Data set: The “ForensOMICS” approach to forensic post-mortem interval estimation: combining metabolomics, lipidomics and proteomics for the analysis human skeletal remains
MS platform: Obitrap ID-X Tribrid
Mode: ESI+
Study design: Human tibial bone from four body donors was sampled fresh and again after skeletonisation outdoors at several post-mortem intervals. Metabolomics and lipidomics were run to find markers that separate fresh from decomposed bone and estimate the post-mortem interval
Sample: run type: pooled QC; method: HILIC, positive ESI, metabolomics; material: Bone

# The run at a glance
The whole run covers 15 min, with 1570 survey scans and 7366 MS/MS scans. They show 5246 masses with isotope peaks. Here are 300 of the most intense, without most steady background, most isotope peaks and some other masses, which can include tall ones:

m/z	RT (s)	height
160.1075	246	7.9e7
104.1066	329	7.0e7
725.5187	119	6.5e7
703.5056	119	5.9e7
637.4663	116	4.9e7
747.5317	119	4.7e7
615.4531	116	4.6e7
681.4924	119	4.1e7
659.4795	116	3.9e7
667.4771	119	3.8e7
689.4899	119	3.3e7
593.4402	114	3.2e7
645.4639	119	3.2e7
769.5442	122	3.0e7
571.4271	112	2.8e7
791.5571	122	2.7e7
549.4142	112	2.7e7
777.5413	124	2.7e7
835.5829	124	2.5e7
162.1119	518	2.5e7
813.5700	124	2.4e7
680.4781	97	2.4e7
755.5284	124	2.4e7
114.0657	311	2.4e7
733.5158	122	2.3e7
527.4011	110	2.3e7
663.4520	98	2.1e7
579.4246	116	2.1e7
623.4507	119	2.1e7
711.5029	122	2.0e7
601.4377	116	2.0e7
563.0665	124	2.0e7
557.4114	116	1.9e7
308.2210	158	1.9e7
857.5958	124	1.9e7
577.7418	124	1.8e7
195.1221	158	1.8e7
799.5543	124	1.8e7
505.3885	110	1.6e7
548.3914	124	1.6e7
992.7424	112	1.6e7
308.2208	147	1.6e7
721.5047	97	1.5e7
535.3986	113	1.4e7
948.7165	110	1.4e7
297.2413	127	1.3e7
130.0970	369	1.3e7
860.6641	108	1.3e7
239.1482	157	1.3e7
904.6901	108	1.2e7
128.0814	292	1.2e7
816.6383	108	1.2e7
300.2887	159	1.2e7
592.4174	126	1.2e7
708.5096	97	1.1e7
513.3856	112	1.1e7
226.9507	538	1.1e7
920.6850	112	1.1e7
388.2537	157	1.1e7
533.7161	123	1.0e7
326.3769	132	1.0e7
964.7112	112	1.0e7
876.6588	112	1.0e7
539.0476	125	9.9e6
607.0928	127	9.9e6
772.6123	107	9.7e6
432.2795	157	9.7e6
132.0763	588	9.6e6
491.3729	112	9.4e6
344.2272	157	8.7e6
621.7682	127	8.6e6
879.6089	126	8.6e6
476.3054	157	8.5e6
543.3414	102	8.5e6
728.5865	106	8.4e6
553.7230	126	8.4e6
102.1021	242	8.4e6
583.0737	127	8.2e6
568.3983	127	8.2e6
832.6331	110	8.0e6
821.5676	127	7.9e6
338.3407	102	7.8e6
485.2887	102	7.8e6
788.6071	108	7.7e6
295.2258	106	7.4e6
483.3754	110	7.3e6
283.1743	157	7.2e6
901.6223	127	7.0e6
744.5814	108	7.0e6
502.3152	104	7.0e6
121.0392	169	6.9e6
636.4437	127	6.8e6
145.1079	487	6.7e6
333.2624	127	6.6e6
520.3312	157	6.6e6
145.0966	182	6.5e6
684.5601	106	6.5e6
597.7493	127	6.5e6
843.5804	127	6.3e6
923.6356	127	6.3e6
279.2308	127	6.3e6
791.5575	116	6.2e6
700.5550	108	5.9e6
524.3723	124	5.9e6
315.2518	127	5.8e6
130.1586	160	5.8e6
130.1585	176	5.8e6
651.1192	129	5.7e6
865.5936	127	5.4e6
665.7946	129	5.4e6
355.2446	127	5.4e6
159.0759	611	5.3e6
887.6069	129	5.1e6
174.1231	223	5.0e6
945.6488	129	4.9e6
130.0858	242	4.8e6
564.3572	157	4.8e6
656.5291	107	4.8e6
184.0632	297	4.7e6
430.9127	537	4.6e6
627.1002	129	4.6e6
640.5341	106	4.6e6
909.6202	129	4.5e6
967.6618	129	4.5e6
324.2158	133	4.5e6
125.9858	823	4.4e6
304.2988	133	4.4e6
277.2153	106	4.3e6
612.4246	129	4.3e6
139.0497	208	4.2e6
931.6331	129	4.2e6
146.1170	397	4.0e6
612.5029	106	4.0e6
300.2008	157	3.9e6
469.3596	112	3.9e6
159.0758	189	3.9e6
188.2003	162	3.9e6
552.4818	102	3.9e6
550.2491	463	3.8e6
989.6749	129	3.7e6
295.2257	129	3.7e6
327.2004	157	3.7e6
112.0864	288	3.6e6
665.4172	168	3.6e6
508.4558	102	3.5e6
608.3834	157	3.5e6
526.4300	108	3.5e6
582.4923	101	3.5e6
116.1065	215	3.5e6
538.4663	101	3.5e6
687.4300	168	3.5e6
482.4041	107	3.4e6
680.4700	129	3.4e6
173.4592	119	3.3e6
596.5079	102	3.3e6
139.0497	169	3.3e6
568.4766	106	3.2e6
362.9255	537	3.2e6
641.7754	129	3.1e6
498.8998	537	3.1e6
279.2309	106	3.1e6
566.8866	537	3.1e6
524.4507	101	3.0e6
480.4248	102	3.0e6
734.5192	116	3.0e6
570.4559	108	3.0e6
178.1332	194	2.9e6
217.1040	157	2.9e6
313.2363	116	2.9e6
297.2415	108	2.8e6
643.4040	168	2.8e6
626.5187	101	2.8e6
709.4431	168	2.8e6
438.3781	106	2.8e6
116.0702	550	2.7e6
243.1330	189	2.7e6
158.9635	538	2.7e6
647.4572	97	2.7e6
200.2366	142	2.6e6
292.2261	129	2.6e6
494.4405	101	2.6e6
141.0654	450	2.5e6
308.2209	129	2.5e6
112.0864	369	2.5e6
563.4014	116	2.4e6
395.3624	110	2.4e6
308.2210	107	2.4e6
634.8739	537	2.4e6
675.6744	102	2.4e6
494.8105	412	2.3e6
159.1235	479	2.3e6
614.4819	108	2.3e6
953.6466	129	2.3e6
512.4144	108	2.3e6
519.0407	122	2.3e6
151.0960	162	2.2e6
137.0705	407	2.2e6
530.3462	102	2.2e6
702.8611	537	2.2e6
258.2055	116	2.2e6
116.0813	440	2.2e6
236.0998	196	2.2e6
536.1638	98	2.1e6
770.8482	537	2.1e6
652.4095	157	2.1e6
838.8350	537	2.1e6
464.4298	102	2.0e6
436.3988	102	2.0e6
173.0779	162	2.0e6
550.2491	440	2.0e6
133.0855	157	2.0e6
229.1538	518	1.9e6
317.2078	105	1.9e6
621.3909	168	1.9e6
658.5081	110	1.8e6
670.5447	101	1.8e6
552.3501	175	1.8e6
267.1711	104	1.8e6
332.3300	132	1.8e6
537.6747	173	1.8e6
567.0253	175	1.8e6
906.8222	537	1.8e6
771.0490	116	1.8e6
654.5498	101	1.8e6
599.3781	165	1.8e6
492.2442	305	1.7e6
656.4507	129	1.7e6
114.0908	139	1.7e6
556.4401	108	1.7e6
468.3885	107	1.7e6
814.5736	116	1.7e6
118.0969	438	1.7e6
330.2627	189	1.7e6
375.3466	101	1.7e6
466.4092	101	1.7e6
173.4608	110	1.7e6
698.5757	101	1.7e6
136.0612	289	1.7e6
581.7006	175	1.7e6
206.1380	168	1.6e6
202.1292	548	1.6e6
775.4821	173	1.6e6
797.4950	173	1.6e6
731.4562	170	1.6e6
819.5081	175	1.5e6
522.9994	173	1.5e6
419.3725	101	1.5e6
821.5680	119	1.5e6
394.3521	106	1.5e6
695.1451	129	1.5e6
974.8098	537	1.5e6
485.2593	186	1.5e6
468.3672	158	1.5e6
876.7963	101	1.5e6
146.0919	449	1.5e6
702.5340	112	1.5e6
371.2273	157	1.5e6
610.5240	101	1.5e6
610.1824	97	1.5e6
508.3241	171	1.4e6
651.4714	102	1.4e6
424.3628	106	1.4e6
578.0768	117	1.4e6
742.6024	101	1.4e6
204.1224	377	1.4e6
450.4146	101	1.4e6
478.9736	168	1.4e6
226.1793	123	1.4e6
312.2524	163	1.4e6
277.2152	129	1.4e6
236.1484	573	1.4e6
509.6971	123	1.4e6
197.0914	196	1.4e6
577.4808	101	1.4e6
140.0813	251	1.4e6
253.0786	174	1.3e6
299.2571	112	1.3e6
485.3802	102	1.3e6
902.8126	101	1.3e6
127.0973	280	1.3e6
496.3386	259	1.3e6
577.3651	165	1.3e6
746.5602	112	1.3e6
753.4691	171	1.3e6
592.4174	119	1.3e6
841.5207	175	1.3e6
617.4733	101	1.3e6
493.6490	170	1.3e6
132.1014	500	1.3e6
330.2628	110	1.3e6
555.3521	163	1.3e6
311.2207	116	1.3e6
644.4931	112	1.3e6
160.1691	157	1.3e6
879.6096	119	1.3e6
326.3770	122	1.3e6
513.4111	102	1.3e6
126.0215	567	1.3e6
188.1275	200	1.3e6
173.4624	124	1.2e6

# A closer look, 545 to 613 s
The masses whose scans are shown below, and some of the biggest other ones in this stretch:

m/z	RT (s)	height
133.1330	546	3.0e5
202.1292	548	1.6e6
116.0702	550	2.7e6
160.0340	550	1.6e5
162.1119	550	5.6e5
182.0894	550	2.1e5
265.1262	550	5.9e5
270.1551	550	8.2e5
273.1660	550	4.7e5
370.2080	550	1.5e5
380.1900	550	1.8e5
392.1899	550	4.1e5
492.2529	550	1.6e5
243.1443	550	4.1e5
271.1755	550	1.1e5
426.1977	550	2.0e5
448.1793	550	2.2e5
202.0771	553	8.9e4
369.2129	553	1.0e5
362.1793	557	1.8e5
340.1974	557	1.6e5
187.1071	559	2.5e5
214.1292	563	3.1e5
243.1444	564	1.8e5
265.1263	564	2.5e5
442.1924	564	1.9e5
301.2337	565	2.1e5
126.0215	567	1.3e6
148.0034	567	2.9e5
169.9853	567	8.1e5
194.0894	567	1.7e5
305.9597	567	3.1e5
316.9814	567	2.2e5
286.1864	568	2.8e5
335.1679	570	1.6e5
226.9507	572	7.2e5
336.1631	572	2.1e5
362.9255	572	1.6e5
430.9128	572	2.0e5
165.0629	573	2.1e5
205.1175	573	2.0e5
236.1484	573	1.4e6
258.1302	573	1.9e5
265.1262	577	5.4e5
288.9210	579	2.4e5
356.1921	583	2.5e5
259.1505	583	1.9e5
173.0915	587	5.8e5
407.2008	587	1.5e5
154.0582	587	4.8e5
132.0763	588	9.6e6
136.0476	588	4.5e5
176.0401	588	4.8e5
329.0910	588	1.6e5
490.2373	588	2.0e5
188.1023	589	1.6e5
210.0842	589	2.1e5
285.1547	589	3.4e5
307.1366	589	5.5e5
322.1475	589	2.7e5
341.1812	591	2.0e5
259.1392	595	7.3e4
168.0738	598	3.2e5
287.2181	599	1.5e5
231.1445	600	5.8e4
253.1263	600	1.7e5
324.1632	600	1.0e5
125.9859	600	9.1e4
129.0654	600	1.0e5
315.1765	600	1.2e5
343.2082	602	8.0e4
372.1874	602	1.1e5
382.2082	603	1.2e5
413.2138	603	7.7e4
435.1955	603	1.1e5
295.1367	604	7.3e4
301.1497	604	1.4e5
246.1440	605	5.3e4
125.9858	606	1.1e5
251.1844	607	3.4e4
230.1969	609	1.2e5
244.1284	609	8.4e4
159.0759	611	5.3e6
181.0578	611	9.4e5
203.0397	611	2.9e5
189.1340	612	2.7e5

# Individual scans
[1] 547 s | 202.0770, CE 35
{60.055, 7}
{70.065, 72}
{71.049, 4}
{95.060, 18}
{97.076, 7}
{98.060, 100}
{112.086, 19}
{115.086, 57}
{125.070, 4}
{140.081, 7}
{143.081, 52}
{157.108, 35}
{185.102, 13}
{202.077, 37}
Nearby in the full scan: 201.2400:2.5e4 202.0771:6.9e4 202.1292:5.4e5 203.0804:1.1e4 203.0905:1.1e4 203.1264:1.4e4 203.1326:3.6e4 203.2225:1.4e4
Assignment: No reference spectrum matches. No confident formula. The spectrum may be mixed.

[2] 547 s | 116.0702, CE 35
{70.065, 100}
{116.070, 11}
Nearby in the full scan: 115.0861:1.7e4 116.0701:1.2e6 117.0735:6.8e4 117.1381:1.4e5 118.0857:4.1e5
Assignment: Likely Proline, O=C(O)C1CCCN1 (C5H9NO2, [M+H]+). Confidence 0.75. Class: Carboxylic acids and derivatives. This scan alone may not settle the call.
Peaks:
  m/z 116.070 C5H10NO2+ precursor
  m/z 70.065 C4H8N+ pyrrolinium (proline/pyrrolidine immonium)
Ranked candidates for C5H9NO2 [M+H]+:
  Proline, O=C(O)C1CCCN1 0.75
  2-(prop-1-enylamino)acetic acid, CC=CNCC(=O)O 0.03
  other 0.22

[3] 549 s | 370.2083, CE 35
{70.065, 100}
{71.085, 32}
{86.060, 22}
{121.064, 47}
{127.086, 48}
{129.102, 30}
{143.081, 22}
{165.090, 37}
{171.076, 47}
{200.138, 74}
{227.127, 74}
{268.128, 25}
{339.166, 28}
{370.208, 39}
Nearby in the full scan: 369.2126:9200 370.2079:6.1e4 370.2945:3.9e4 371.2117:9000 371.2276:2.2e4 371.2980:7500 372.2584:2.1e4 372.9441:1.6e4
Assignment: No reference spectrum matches. No confident formula. Neutral losses: CH5N to 339.166.

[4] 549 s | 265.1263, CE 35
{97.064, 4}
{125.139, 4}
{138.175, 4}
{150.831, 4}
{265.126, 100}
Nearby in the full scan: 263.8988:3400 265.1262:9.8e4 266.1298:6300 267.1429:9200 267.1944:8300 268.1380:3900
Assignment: Composition C10H18N4NaO3+; not identified further. Another ion of the same compound would help confirm this.

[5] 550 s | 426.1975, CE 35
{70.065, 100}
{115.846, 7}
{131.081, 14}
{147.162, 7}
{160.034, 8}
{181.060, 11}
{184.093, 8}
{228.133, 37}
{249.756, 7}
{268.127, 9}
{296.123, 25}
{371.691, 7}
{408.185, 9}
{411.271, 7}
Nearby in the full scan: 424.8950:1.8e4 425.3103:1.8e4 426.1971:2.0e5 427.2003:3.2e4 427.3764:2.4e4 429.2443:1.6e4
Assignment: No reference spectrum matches. No confident formula.

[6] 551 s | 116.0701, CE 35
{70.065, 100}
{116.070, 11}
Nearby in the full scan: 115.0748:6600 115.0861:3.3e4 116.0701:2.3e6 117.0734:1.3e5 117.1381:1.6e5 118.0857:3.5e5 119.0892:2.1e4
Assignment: Likely Proline, O=C(O)C1CCCN1 (C5H9NO2, [M+H]+). Confidence 0.75. Class: Carboxylic acids and derivatives. This scan alone may not settle the call.
Peaks:
  m/z 116.070 C5H10NO2+ precursor
  m/z 70.065 C4H8N+ pyrrolinium (proline/pyrrolidine immonium)
Ranked candidates for C5H9NO2 [M+H]+:
  Proline, O=C(O)C1CCCN1 0.75
  2-(prop-1-enylamino)acetic acid, CC=CNCC(=O)O 0.03
  other 0.22

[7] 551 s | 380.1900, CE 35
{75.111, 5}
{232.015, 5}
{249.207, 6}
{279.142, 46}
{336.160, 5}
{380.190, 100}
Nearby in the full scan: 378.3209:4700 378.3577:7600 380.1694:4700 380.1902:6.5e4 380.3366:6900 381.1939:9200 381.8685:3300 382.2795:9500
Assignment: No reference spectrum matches. No confident formula.

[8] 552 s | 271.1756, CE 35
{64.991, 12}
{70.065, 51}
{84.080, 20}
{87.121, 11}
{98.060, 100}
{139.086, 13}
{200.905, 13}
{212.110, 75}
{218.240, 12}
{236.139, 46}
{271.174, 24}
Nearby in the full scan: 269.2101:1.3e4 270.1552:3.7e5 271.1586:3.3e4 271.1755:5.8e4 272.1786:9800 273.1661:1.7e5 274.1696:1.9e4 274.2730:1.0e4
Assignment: Likely formula C12H22N4O3 ([M+H]+, ion C12H23N4O3+). Confidence 0.79.
Peaks:
  m/z 271.174 C12H23N4O3+ precursor
  m/z 236.139 C12H18N3O2+ (loss of H2O + NH3)
  m/z 139.086 C7H11N2O+
  m/z 98.060 C5H8NO+
  m/z 84.080 C5H10N+
  m/z 70.065 C4H8N+
Ranked candidates for C12H22N4O3 [M+H]+:
  NCCCCC(NC(=O)C1CCCN1C=O)C(N)=O (in silico) 0.20
  other 0.80

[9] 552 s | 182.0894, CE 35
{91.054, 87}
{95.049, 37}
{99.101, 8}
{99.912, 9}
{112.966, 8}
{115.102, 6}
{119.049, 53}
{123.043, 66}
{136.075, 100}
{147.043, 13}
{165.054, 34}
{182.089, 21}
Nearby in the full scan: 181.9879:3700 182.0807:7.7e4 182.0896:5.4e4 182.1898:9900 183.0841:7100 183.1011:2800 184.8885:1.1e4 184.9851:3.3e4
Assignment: Composition C6H13N3NaO2+; not identified further. Another ion of the same compound would help confirm this. Much of the strong signal is not assigned to this ion. The spectrum may be mixed.

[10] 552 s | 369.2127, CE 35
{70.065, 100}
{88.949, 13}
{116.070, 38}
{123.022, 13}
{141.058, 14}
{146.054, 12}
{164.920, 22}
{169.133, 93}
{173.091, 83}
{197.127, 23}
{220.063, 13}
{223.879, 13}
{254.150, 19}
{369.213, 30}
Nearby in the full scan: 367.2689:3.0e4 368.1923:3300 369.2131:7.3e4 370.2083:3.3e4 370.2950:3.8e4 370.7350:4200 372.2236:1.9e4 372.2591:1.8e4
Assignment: Likely Pro-Val-Gly-Pro, CC(C)C(NC(=O)C1CCCN1)C(=O)NCC(=O)N1CCCC1C(=O)O or a close isomer (C17H28N4O5, [M+H]+). Confidence 0.70.
Peaks:
  m/z 369.213 C17H29N4O5+ precursor
  m/z 197.127 C10H17N2O2+
  m/z 173.091 C7H13N2O3+
  m/z 169.133 C9H17N2O+
  m/z 146.054 C4H8N3O3+
  m/z 116.070 C5H10NO2+
  m/z 70.065 C4H8N+

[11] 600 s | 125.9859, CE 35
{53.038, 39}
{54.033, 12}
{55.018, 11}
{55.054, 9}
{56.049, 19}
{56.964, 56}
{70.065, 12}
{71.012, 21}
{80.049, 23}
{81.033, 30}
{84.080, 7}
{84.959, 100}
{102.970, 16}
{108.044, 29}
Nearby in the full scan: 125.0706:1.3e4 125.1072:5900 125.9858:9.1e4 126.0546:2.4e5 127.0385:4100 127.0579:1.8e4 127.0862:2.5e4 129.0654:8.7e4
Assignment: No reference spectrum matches. No confident formula. The spectrum may be mixed.

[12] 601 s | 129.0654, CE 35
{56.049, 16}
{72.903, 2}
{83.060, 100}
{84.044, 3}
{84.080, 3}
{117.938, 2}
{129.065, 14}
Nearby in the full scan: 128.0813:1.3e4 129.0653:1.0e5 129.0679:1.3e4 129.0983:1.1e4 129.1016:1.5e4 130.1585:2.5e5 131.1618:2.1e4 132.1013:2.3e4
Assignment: Composition C5H9N2O2+; not identified further. Confidence 1.00. Class: Carboxylic acids and derivatives.
Peaks:
  m/z 129.065 C5H9N2O2+ precursor
  m/z 83.060 C4H7N2+ (loss of CH2O2)
  m/z 56.049 C3H6N+ (loss of C2H3NO2)

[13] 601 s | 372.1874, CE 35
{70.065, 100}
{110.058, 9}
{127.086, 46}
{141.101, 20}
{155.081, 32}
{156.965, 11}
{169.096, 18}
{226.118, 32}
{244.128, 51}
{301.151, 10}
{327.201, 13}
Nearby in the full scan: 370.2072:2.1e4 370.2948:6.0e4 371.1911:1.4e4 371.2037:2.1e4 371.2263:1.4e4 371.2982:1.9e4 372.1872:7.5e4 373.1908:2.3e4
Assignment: Likely formula C15H25N5O6 ([M+H]+, ion C15H26N5O6+). Confidence 0.97. Class: Polypeptides.
Peaks:
  m/z 244.128 C10H18N3O4+
  m/z 226.118 C10H16N3O3+
  m/z 169.096 C8H13N2O2+
  m/z 155.081 C7H11N2O2+
  m/z 141.101 C7H13N2O+
  m/z 127.086 C6H11N2O+
  m/z 70.065 C4H8N+
Ranked candidates for C15H25N5O6 [M+H]+:
  CC(N)C(=O)NCC(=O)N1CCCC1C(=O)NC(C)C(=O)NCC(=O)O (in silico) 0.21
  other 0.79

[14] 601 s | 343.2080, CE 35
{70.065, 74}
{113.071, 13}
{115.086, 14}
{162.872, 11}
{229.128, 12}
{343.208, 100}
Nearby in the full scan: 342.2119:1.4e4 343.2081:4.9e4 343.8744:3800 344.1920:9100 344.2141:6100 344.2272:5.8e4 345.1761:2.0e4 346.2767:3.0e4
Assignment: Ion formula probably C14H27N6O4+. Confidence 0.54.
Peaks:
  m/z 343.208 C14H27N6O4+ precursor
  m/z 229.128 C9H17N4O3+
  m/z 115.086 C5H11N2O+
  m/z 113.071 C5H9N2O+
  m/z 70.065 C4H8N+
Ranked candidates for C14H26N6O4 [M+H]+:
  NCCCC(N)C(=O)NC(CC(N)=O)C(=O)N1CCCC1C(N)=O (in silico) 0.11
  other 0.89

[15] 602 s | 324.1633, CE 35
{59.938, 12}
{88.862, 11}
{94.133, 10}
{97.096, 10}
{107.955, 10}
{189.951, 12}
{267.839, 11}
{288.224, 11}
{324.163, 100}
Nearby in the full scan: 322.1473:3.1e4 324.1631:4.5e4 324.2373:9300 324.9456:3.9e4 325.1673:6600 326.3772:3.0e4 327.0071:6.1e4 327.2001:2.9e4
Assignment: Ion formula probably C12H23N5NaO4+. Another ion of the same compound would help confirm this.

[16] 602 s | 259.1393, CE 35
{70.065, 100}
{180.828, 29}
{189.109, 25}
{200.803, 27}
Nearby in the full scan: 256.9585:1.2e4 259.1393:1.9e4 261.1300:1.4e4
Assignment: Likely formula C10H18N4O4 ([M+H]+, ion C10H19N4O4+). This scan alone may not settle the call. Confidence 0.89.
Peaks:
  m/z 70.065 C4H8N+
Ranked candidates for C10H18N4O4 [M+H]+:
  NC(=O)CNC(=O)C(CO)NC(=O)C1CCCN1 (in silico) 0.12
  NC(=O)CNC(=O)C1CCCN1C(=O)C(N)CO (in silico) 0.03
  other 0.85

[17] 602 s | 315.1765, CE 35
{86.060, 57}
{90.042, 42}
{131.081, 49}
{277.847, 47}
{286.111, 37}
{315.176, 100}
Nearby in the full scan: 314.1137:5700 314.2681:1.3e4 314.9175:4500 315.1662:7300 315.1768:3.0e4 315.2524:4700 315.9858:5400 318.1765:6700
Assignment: Likely formula C12H22N6O4 ([M+H]+, ion C12H23N6O4+). Confidence 0.83. Class: Carboxylic acids and derivatives. This scan alone may not settle the call.
Peaks:
  m/z 315.176 C12H23N6O4+ precursor
  m/z 131.081 C5H11N2O2+
  m/z 86.060 C4H8NO+
Ranked candidates for C12H22N6O4 [M+H]+:
  N=C(N)NCCCC(NC=O)C(=O)N1CC(O)CC1C(N)=O (in silico) 0.16
  other 0.84

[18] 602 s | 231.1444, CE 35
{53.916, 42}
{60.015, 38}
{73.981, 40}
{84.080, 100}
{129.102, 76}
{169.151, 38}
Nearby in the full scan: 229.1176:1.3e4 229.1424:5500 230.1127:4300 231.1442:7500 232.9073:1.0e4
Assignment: Likely formula C9H18N4O3 ([M+H]+, ion C9H19N4O3+). This scan alone may not settle the call. Confidence 0.74.
Peaks:
  m/z 129.102 C6H13N2O+
  m/z 84.080 C5H10N+

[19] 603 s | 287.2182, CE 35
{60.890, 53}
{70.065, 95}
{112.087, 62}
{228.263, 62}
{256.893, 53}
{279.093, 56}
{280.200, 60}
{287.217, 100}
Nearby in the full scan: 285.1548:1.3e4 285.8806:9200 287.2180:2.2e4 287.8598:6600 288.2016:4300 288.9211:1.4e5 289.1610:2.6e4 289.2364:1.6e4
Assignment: Composition C12H27N6O2+; not identified further. This scan alone may not settle the call. Much of the strong signal is not assigned to this ion.

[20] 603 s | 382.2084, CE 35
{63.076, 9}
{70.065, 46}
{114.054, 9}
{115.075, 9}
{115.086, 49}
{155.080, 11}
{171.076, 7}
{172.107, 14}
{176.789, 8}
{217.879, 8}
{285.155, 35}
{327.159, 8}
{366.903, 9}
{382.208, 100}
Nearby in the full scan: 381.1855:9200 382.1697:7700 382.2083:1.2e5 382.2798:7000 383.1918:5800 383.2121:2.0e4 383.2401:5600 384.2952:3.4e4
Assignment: Likely formula C17H27N5O5 ([M+H]+, ion C17H28N5O5+). Confidence 0.71.
Peaks:
  m/z 382.208 C17H28N5O5+ precursor
  m/z 285.155 C12H21N4O4+ (loss of C5H7NO)
  m/z 172.107 C7H14N3O2+
  m/z 171.076 C7H11N2O3+
  m/z 155.080 C7H11N2O2+
  m/z 115.086 C5H11N2O+
  m/z 115.075 C6H11O2+
  m/z 114.054 C5H8NO2+
  m/z 70.065 C4H8N+
Ranked candidates for C17H27N5O5 [M+H]+:
  NC(=O)C1CCCN1C(=O)CNC(=O)C1CC(O)CN1C(=O)C1CCCN1 (in silico) 0.16
  other 0.84

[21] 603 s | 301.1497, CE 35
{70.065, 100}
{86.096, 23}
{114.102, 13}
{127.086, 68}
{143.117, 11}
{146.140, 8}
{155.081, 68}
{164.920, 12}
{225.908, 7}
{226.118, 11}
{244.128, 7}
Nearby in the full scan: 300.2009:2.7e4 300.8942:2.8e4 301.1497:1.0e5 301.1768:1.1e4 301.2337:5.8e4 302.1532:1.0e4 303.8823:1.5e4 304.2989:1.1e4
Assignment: Likely formula C12H20N4O5 ([M+H]+, ion C12H21N4O5+). Confidence 0.96. Class: Polypeptides.
Peaks:
  m/z 244.128 C10H18N3O4+ (loss of C2H3NO)
  m/z 226.118 C10H16N3O3+ (loss of C2H5NO2)
  m/z 155.081 C7H11N2O2+
  m/z 143.117 C7H15N2O+
  m/z 127.086 C6H11N2O+
  m/z 114.102 C5H12N3+
  m/z 86.096 C5H12N+
  m/z 70.065 C4H8N+
Ranked candidates for C12H20N4O5 [M+H]+:
  CC(NC(=O)C1CCCN1C(=O)CN)C(=O)NCC(=O)O (in silico) 0.14
  other 0.86

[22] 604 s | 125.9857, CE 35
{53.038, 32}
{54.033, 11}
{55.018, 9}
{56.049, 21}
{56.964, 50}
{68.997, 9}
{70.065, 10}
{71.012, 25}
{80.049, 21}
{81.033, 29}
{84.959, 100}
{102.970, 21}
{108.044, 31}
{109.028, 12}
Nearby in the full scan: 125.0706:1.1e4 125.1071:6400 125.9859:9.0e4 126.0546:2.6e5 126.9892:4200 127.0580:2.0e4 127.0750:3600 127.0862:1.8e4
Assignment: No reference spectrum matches. No confident formula. The spectrum may be mixed.

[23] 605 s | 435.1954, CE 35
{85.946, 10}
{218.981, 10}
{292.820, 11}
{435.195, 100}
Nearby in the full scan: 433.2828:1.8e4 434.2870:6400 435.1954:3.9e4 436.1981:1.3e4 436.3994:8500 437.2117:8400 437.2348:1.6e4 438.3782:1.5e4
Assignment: Ion formula probably C17H28N6NaO6+. Another ion of the same compound would help confirm this.

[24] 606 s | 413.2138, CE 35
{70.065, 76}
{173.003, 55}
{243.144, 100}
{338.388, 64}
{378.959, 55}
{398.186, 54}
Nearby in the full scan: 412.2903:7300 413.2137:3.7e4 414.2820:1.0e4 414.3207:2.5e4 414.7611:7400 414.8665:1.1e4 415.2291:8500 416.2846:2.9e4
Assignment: Ion formula probably C17H29N6O6+. This scan alone may not settle the call. Much of the strong signal is not assigned to this ion.

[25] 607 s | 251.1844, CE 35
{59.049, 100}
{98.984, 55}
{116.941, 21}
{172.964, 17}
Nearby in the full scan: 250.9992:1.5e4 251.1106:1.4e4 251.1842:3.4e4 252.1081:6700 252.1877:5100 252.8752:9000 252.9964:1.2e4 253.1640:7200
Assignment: [M+H]+ of C12H26O5; best candidate, uncertain: Tetrapropylene glycol, CC(O)COC(C)COC(C)COC(C)CO. This scan alone may not settle the call. Confidence 0.60.
Peaks:
  m/z 59.049 C3H7O+
Ranked candidates for C12H26O5 [M+H]+:
  Tetrapropylene glycol, CC(O)COC(C)COC(C)COC(C)CO 0.60
  CC(O)COC(C)COCC(C)OCC(C)O 0.05
  other 0.35

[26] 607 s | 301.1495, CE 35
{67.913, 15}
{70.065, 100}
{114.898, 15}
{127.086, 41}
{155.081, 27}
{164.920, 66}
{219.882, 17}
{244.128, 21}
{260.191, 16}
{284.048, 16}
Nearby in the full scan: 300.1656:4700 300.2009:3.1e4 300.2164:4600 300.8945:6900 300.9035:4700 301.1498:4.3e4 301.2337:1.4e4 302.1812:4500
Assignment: Likely formula C12H20N4O5 ([M+H]+, ion C12H21N4O5+). This scan alone may not settle the call. Confidence 0.93.
Peaks:
  m/z 244.128 C10H18N3O4+ (loss of C2H3NO)
  m/z 155.081 C7H11N2O2+
  m/z 127.086 C6H11N2O+
  m/z 70.065 C4H8N+
Ranked candidates for C12H20N4O5 [M+H]+:
  CC(NC(=O)C1CCCN1C(=O)CN)C(=O)NCC(=O)O (in silico) 0.13
  other 0.87

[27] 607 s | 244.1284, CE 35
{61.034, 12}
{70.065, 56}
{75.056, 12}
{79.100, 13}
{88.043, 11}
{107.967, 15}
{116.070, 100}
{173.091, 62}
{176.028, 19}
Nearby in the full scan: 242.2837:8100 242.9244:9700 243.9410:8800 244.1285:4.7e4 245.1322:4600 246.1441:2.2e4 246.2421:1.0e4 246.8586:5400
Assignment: Tentatively alanylglycyl-proline, CC(N)C(=O)NCC(=O)N1CCCC1C(=O)O or a related isomer (C10H17N3O4, [M+H]+). Confidence 0.60.
Peaks:
  m/z 173.091 C7H13N2O3+ (loss of C3H5NO)
  m/z 116.070 C5H10NO2+
  m/z 70.065 C4H8N+

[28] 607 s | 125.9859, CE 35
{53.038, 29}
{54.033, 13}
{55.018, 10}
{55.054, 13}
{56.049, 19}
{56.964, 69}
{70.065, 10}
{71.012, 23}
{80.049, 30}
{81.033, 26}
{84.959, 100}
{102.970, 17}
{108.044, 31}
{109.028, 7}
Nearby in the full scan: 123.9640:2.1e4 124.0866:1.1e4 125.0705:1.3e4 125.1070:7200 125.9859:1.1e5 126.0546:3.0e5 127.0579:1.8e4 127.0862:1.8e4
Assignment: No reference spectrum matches. No confident formula. The spectrum may be mixed.

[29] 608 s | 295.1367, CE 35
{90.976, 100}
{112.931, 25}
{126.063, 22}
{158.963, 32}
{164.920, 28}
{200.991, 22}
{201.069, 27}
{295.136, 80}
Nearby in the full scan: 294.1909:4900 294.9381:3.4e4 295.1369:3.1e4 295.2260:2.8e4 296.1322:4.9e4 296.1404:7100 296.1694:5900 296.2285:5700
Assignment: Ion formula probably C11H20N4NaO4+. Another ion of the same compound would help confirm this. Much of the strong signal is not assigned to this ion. The spectrum may be mixed.

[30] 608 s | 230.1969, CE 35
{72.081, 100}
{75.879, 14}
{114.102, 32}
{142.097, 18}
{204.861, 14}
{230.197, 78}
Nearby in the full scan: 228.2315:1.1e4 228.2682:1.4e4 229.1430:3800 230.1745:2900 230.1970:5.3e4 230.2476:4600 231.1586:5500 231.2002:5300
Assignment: Likely formula C10H23N5O ([M+H]+, ion C10H24N5O+). Confidence 0.97. Class: Carboxylic acids and derivatives.
Peaks:
  m/z 230.197 C10H24N5O+ precursor
  m/z 142.097 C6H12N3O+ (loss of C4H12N2)
  m/z 114.102 C5H12N3+
  m/z 72.081 C4H10N+
Ranked candidates for C10H23N5O [M+H]+:
  CC(C)C(N)C(=O)NCCCCNC(=N)N (in silico) 0.15
  CC(C)C(NC(=O)C(N)CCCN)C(=N)N 0.04
  N=C(NCCCCN)NCCCCNC=O (in silico) 0.03
  other 0.78

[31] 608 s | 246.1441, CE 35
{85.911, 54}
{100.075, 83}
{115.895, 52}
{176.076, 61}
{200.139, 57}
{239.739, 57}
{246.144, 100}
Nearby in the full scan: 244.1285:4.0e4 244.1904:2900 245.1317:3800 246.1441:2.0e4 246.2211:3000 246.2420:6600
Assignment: Ion formula probably C10H20N3O4+. This scan alone may not settle the call.

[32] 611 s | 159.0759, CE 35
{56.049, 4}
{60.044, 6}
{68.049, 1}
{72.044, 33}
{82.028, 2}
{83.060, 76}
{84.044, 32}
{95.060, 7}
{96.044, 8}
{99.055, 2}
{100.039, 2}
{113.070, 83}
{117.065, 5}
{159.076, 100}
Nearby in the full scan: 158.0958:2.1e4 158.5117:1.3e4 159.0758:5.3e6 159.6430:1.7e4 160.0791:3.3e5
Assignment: C6H10N2O3, seen as [M+H]+. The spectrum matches 5-hydroxyectoine, CC1=NC(C(=O)O)C(O)CN1 (MSI level 2). (Organic acids and derivatives / Carboxylic acids and derivatives).
Peaks:
  m/z 159.076 C6H11N2O3+ precursor
  m/z 117.065 C4H9N2O2+ (loss of C2H2O)
  m/z 113.070 C5H9N2O+ (loss of CH2O2)
  m/z 100.039 C4H6NO2+ (loss of C2H5NO)
  m/z 99.055 C4H7N2O+ (loss of C2H4O2)
  m/z 96.044 C5H6NO+ (loss of CH5NO2)
  m/z 95.060 C5H7N2+ (loss of CH2O2 + H2O)
  m/z 84.044 C4H6NO+ (loss of C2H5NO2)
  m/z 83.060 C4H7N2+ (loss of C2H4O3)
  m/z 72.044 C3H6NO+ (loss of C3H5NO2)
  m/z 60.044 C2H6NO+ (loss of C4H5NO2)
  m/z 56.049 C3H6N+

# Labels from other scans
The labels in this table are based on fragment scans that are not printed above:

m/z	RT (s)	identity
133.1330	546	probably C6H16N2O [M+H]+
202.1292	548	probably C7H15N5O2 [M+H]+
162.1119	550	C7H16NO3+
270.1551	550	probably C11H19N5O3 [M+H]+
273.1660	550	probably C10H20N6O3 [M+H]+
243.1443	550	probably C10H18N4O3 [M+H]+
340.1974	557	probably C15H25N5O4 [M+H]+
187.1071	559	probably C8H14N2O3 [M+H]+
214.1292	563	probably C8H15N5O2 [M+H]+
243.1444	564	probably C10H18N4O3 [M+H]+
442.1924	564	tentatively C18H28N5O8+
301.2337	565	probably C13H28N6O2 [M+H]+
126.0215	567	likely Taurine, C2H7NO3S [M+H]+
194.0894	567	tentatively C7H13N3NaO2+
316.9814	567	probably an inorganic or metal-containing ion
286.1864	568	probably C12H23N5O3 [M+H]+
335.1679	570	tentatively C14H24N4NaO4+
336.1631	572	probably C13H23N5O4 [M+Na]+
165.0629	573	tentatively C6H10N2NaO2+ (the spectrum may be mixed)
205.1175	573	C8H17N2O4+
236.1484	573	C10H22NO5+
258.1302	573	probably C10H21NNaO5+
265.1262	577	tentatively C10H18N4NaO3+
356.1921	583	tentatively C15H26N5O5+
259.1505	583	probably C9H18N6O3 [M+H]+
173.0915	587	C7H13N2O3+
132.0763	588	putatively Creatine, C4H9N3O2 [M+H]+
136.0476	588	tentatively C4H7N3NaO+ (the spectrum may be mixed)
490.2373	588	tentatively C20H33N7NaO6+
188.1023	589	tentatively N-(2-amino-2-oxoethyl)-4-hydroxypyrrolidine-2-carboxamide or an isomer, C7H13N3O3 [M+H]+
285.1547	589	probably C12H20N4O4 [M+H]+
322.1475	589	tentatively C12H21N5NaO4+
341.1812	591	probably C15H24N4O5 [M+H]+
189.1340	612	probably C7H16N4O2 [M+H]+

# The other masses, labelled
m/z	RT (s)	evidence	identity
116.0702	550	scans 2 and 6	likely Proline, C5H9NO2 [M+H]+
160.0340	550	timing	probably [M+2Na-H]+ of the molecule that gives 116.0702 (likely Proline)
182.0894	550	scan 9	probably C6H13N3NaO2+ (the spectrum may be mixed)
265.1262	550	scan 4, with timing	probably [M+Na]+ of the molecule that gives 243.1443 (C10H18N4O3)
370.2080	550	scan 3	unlabelled
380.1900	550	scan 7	unlabelled
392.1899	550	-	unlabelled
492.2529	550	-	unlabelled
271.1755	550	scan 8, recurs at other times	probably C12H22N4O3 [M+H]+ (perhaps background, or a peak's tail)
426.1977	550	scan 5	unlabelled
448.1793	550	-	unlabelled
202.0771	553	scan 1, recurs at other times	unlabelled (perhaps background, or a peak's tail)
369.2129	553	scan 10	likely Pro-Val-Gly-Pro or an isomer, C17H28N4O5 [M+H]+
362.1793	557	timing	probably [M+Na]+ of the molecule that gives 340.1974 (C15H25N5O4)
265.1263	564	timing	probably [M+Na]+ of the molecule that gives 243.1444 (C10H18N4O3)
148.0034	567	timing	probably [M+Na]+ of the molecule that gives 126.0215 (likely Taurine)
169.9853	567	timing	probably [M+2Na-H]+ of the molecule that gives 126.0215 (likely Taurine)
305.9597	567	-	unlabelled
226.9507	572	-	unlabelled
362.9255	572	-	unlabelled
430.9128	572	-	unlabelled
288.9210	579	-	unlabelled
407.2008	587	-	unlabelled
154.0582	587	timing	probably [M+Na]+ of the molecule that gives 132.0763 (putatively Creatine)
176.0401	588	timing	probably [M+2Na-H]+ of the molecule that gives 132.0763 (putatively Creatine)
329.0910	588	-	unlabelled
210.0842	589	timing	probably [M+Na]+ of the molecule that gives 188.1023 (C7H13N3O3)
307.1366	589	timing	probably [M+Na]+ of the molecule that gives 285.1547 (C12H20N4O4)
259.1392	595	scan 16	probably C10H18N4O4 [M+H]+
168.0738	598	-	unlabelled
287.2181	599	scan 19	probably C12H27N6O2+ (the spectrum may be mixed)
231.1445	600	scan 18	probably C9H18N4O3 [M+H]+
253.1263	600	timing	probably [M+Na]+ of the molecule that gives 231.1445 (C9H18N4O3)
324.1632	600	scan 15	tentatively C12H23N5NaO4+
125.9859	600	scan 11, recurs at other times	unlabelled (perhaps background, or a peak's tail)
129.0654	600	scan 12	C5H9N2O2+
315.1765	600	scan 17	probably C12H22N6O4 [M+H]+
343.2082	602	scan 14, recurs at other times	tentatively C14H27N6O4+ (perhaps background, or a peak's tail)
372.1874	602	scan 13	probably C15H25N5O6 [M+H]+
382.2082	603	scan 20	probably C17H27N5O5 [M+H]+
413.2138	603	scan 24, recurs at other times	tentatively C17H29N6O6+ (the spectrum may be mixed) (perhaps background, or a peak's tail)
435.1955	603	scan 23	tentatively C17H28N6NaO6+
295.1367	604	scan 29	tentatively C11H20N4NaO4+ (the spectrum may be mixed)
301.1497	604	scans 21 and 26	probably C12H20N4O5 [M+H]+
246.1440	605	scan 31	tentatively C10H20N3O4+
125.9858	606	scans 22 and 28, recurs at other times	unlabelled (perhaps background, or a peak's tail)
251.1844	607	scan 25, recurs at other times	tentatively Tetrapropylene glycol, C12H26O5 [M+H]+, usually a lab contaminant (perhaps background, or a peak's tail)
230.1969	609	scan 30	probably C10H23N5O [M+H]+
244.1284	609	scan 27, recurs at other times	tentatively alanylglycyl-proline or an isomer, C10H17N3O4 [M+H]+ (perhaps background, or a peak's tail)
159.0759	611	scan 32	putatively 5-hydroxyectoine, C6H10N2O3 [M+H]+
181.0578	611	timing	probably [M+Na]+ of the molecule that gives 159.0759 (putatively 5-hydroxyectoine)
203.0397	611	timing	probably [M+2Na-H]+ of the molecule that gives 159.0759 (putatively 5-hydroxyectoine)

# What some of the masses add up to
- At 550 s, 2 masses probably come from one molecule, likely Proline (C5H9NO2): 116.0702 [M+H]+ and 160.0340 [M+2Na-H]+.
- At 550 s, 2 masses probably come from one molecule, C10H18N4O3: 243.1443 [M+H]+ and 265.1262 [M+Na]+.
- At 557 s, 2 masses probably come from one molecule, C15H25N5O4: 340.1974 [M+H]+ and 362.1793 [M+Na]+.
- At 564 s, 2 masses probably come from one molecule, C10H18N4O3: 243.1444 [M+H]+ and 265.1263 [M+Na]+.
- At 567 s, 3 masses probably come from one molecule, likely Taurine (C2H7NO3S): 126.0215 [M+H]+, 148.0034 [M+Na]+ and 169.9853 [M+2Na-H]+.
- At 588 s, 3 masses probably come from one molecule, putatively Creatine (C4H9N3O2): 132.0763 [M+H]+, 154.0582 [M+Na]+ and 176.0401 [M+2Na-H]+.
- At 589 s, 2 masses probably come from one molecule, tentatively N-(2-amino-2-oxoethyl)-4-hydroxypyrrolidine-2-carboxamide or an isomer (C7H13N3O3): 188.1023 [M+H]+ and 210.0842 [M+Na]+.
- At 589 s, 2 masses probably come from one molecule, C12H20N4O4: 285.1547 [M+H]+ and 307.1366 [M+Na]+.
- At 600 s, 2 masses probably come from one molecule, C9H18N4O3: 231.1445 [M+H]+ and 253.1263 [M+Na]+.
- At 611 s, 3 masses probably come from one molecule, putatively 5-hydroxyectoine (C6H10N2O3): 159.0759 [M+H]+, 181.0578 [M+Na]+ and 203.0397 [M+2Na-H]+.